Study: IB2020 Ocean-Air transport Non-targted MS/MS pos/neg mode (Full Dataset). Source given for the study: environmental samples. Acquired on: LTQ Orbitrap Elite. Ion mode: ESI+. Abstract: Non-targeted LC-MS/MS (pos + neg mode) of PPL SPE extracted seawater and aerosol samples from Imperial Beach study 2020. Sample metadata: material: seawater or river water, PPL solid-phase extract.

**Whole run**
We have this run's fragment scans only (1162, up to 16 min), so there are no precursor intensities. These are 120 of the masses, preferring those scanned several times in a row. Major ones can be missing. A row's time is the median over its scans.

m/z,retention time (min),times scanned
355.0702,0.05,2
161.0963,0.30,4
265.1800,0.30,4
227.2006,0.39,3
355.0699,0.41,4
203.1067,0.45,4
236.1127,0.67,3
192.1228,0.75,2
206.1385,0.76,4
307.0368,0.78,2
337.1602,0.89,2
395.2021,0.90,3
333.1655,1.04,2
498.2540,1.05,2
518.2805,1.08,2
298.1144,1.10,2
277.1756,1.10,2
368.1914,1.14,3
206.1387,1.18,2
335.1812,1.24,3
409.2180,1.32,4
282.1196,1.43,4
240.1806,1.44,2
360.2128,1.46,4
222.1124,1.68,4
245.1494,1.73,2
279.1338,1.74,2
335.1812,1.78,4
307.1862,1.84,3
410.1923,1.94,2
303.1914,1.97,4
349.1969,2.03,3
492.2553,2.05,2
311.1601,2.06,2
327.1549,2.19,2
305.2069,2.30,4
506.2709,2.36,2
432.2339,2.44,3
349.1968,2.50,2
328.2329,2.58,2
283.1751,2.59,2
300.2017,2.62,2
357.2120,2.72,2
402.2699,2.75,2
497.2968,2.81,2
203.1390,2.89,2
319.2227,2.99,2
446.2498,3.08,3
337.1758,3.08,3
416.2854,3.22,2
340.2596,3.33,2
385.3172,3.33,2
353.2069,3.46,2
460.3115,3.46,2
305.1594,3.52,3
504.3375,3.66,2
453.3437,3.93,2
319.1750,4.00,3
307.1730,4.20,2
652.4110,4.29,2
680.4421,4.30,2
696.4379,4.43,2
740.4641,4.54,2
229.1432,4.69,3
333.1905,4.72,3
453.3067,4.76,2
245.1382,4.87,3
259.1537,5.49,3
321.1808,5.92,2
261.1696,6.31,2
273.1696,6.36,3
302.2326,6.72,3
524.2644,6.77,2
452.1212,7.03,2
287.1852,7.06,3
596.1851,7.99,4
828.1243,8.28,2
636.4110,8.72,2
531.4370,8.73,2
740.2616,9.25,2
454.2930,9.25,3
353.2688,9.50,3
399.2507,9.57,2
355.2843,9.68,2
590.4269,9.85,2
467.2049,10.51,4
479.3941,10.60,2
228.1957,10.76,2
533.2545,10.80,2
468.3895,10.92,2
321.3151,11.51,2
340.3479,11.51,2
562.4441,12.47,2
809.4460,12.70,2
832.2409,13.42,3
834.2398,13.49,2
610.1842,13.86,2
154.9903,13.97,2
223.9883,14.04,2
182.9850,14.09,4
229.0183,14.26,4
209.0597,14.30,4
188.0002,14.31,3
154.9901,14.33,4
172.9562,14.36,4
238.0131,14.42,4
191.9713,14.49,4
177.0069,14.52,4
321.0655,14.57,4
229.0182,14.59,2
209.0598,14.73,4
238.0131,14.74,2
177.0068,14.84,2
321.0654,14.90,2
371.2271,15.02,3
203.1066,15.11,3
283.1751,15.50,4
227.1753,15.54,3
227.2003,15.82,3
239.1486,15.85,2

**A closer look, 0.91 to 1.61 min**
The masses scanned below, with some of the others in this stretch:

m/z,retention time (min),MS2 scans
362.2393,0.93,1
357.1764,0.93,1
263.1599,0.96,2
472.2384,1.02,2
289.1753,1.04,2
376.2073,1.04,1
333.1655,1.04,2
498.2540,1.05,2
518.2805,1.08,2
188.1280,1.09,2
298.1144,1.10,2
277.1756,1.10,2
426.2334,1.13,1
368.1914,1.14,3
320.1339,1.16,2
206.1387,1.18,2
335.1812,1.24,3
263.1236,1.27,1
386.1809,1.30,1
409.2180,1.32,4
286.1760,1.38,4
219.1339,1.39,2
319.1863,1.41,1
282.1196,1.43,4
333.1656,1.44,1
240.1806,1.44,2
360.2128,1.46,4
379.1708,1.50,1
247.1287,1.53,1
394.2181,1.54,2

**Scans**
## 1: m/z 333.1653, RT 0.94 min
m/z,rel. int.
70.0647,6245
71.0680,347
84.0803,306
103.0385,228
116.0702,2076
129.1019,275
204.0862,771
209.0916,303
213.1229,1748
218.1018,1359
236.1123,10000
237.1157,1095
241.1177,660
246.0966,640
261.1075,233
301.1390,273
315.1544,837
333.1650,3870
C14H25N2O7+; most likely C14H24N2O7 as [M+H]+. No structure assigned.

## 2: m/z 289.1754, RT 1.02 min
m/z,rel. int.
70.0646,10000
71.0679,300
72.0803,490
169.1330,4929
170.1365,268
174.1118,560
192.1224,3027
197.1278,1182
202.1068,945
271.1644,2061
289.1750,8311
Fragments: 271.1644 C13H23N2O4+, 202.1068 C9H16NO4+, 197.1278 C10H17N2O2+, 192.1224 C8H18NO4+, 169.1330 C9H17N2O+, 70.0646 C4H8N+. C13H25N2O5+; most likely C13H24N2O5 as [M+H]+. No structure assigned.
Possible structures for C13H24N2O5 [M+H]+ (probability): CC(C)C(NC(=O)C1CCCN1)C(=O)OCC(O)CO (in silico) (22%) | none of these (78%)

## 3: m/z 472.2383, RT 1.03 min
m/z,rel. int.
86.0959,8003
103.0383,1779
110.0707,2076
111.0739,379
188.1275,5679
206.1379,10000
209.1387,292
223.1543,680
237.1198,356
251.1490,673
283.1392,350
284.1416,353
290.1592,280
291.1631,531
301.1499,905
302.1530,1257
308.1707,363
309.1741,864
By mass alone: 110.0707 C5H8N3+, 103.0383 C4H7O3+, 86.0959 C5H12N+.

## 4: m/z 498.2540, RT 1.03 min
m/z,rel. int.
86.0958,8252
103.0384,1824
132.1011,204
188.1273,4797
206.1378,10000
The ion is best explained as C21H40NO12+.

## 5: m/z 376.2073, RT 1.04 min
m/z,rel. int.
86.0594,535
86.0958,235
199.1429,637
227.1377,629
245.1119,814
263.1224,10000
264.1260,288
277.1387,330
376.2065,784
C16H30N3O7+; most likely C16H29N3O7 as [M+H]+. No structure assigned.

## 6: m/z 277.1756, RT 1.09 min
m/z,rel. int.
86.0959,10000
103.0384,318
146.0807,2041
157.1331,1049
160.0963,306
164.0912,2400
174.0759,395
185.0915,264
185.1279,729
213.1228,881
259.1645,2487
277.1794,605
C12H25N2O5+; most likely C12H24N2O5 as [M+H]+. No structure assigned.
Possible structures for C12H24N2O5 [M+H]+ (probability): CCC(C)C(N)C(=O)NC(C)C(=O)OCC(O)CO (in silico) (5%) | CC(C)CC(N)C(=O)NC(C)C(=O)OCC(O)CO (in silico) (5%) | none of these (90%)

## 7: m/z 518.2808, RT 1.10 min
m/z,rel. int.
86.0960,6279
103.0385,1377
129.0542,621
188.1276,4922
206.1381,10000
Candidate ion formulas, none certain: C21H44NO13+ 0.67. By mass alone: 129.0542 C6H9O3+, 103.0385 C4H7O3+, 86.0960 C5H12N+.

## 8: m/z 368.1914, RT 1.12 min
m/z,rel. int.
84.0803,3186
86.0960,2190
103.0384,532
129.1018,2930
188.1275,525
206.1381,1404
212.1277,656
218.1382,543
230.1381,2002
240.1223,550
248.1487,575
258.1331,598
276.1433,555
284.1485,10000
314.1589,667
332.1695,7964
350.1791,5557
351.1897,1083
Assigned product ions: 350.1791 C15H28NO8+, 332.1695 C15H26NO7+, 284.1485 C14H22NO5+. C15H30NO9+; most likely C15H29NO9 as [M+H]+. No structure assigned.

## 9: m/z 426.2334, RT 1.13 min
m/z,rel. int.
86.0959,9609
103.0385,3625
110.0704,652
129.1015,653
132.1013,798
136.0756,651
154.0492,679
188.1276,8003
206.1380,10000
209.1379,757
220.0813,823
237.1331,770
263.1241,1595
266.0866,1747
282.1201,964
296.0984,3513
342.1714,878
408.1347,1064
By mass alone: 154.0492 C7H8NO3+, 132.1013 C6H14NO2+, 129.1015 C6H13N2O+, 103.0385 C4H7O3+, 86.0959 C5H12N+.

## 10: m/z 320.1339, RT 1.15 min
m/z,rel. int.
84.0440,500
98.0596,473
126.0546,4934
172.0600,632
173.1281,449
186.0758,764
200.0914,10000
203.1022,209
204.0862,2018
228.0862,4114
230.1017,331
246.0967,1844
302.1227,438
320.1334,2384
Peaks explained: 200.0914 C9H14NO4+, 126.0546 C6H8NO2+. The ion is C13H22NO8+.

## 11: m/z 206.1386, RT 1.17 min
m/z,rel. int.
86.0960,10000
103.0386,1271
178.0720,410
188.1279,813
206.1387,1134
Fragment formulas: 103.0386 C4H7O3+, 86.0960 C5H12N+. The ion is C9H20NO4+.

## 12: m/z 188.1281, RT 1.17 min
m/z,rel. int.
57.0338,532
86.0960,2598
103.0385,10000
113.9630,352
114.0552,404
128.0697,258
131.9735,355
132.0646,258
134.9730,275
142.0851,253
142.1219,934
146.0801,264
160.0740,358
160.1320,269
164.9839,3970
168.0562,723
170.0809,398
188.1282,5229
Assigned ions: 103.0385 C4H7O3+, 86.0960 C5H12N+. The ion is C9H18NO3+.

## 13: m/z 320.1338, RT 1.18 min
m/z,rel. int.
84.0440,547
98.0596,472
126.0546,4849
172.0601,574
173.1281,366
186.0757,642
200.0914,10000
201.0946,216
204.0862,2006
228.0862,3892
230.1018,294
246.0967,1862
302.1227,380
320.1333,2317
The ion is C13H22NO8+.

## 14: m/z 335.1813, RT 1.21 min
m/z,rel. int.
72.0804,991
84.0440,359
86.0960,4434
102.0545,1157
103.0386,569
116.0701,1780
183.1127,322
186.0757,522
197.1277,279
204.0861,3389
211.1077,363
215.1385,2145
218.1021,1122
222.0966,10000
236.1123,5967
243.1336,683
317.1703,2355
C14H27N2O7+; most likely C14H26N2O7 as [M+H]+. No structure assigned. Class: Carboxylic acids and derivatives.

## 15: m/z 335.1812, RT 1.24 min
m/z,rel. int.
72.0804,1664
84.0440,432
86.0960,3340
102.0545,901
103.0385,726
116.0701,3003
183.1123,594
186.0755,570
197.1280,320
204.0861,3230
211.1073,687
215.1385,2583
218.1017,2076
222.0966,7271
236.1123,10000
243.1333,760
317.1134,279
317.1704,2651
Assigned ions: 236.1123 C9H18NO6+, 222.0966 C8H16NO6+, 86.0960 C5H12N+. C14H27N2O7+; most likely C14H26N2O7 as [M+H]+. No structure assigned. Class: Carboxylic acids and derivatives.

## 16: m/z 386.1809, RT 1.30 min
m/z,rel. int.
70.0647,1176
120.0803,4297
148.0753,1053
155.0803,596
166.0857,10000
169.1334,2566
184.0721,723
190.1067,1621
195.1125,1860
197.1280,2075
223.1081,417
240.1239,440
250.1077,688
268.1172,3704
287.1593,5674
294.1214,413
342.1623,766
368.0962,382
By mass alone: 169.1334 C9H17N2O+, 166.0857 C9H12NO2+, 120.0803 C8H10N+, 70.0647 C4H8N+.

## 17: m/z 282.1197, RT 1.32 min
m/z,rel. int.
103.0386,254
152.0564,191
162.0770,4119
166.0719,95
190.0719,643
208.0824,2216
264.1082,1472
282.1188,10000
The ion is C11H16N5O4+.

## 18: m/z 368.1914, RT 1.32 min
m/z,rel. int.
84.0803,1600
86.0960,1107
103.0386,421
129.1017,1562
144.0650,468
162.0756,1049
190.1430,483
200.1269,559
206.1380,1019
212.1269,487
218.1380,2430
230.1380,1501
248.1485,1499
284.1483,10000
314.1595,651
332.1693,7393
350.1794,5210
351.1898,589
C15H30NO9+; most likely C15H29NO9 as [M+H]+. No structure assigned.

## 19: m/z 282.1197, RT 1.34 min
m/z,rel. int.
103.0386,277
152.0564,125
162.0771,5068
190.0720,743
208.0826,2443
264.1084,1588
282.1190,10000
Assigned product ions: 264.1084 C11H14N5O3+, 208.0826 C8H10N5O2+, 190.0720 C8H8N5O+, 162.0771 C7H8N5+. The ion is C11H16N5O4+. Class: Carboxylic acids and derivatives.

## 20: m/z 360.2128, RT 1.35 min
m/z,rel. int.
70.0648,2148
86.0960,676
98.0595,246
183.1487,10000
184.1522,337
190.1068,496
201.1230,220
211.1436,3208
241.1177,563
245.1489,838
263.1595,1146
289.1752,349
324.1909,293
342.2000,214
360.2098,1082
Assigned product ions: 211.1436 C11H19N2O2+, 183.1487 C10H19N2O+. C16H30N3O6+; most likely C16H29N3O6 as [M+H]+. No structure assigned.

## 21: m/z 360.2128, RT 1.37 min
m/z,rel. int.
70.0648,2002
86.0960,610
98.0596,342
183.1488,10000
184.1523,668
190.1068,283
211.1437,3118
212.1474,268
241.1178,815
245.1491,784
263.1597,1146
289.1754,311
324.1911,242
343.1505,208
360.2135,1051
Peaks explained: 263.1597 C11H23N2O5+, 211.1437 C11H19N2O2+, 183.1488 C10H19N2O+, 70.0648 C4H8N+. C16H30N3O6+; most likely C16H29N3O6 as [M+H]+. No structure assigned. Class: Carboxylic acids and derivatives.

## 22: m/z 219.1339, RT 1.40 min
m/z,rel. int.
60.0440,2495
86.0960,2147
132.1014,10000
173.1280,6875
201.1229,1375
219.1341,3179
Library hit: Serylleucine; C9H18N2O4; [M+H]+; CC(C)CC(NC(=O)C(N)CO)C(=O)O. Regioisomers cannot be ruled out by MS2.

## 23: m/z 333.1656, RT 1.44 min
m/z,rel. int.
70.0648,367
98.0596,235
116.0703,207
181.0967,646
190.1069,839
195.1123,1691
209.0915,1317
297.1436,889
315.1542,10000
C14H25N2O7+; most likely C14H24N2O7 as [M+H]+. No structure assigned.

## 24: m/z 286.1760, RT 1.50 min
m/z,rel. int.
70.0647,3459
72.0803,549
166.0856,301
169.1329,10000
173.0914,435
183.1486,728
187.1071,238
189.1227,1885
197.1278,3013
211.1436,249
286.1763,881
[M+H]+ of C13H23N3O4; a weak lead is Pro-Val-Ala, CC(NC(=O)C(NC(=O)C1CCCN1)C(C)C)C(=O)O or something close to it.

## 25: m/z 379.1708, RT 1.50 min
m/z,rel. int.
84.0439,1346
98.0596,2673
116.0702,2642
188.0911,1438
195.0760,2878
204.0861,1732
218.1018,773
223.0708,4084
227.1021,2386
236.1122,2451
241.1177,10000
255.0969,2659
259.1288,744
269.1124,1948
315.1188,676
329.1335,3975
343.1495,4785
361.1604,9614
Ion formula probably C15H27N2O9+.

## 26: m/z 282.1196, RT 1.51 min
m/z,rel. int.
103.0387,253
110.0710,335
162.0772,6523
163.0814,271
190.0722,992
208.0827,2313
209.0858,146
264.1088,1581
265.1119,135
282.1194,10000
The ion is C11H16N5O4+.

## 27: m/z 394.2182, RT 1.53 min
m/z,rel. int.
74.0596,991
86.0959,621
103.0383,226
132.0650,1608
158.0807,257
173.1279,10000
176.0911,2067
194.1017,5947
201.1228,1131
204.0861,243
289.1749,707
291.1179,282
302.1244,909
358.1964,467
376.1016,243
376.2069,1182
C16H32N3O8+; most likely C16H31N3O8 as [M+H]+. No structure assigned. Class: Polypeptides.

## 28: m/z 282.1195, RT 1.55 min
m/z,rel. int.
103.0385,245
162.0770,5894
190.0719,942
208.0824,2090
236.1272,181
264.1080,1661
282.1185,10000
The ion is C11H16N5O4+. Class: Carboxylic acids and derivatives.

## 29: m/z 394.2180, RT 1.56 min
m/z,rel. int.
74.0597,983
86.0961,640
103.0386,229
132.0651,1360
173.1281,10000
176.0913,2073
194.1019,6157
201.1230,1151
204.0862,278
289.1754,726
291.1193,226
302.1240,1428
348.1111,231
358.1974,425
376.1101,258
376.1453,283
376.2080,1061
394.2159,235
C16H32N3O8+; most likely C16H31N3O8 as [M+H]+. No structure assigned. Class: Polypeptides.

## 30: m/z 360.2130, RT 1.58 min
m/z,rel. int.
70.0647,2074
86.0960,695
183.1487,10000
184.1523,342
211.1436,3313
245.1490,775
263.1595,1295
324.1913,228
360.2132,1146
Peaks explained: 263.1595 C11H23N2O5+, 211.1436 C11H19N2O2+, 183.1487 C10H19N2O+, 70.0647 C4H8N+. C16H30N3O6+; most likely C16H29N3O6 as [M+H]+. No structure assigned.

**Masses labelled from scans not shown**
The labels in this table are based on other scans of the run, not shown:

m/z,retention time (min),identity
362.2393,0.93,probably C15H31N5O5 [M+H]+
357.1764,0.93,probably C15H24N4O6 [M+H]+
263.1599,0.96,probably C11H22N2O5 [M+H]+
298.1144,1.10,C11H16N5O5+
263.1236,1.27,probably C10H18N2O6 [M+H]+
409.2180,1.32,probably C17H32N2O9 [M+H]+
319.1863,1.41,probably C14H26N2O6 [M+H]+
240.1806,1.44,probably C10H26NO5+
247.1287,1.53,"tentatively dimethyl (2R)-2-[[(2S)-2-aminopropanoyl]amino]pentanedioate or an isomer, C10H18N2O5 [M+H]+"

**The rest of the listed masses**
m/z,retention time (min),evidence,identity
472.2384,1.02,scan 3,no label
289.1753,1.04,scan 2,probably C13H24N2O5 [M+H]+
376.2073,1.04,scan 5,probably C16H29N3O7 [M+H]+
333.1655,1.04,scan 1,probably C14H24N2O7 [M+H]+
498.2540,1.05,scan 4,C21H40NO12+
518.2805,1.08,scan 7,no label
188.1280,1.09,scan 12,C9H18NO3+
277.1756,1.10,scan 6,probably C12H24N2O5 [M+H]+
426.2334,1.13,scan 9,no label
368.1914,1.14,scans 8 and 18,probably C15H29NO9 [M+H]+
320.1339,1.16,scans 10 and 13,C13H22NO8+
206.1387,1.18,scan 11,C9H20NO4+
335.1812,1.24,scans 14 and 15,probably C14H26N2O7 [M+H]+
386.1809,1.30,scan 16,no label
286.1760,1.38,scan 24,"tentatively Pro-Val-Ala or an isomer, C13H23N3O4 [M+H]+"
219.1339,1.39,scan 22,"putatively Serylleucine or an isomer, C9H18N2O4 [M+H]+"
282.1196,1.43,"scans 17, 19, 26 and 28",C11H16N5O4+
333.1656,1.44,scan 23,probably C14H24N2O7 [M+H]+
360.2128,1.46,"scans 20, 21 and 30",probably C16H29N3O6 [M+H]+
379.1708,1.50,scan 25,tentatively C15H27N2O9+
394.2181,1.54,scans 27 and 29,probably C16H31N3O8 [M+H]+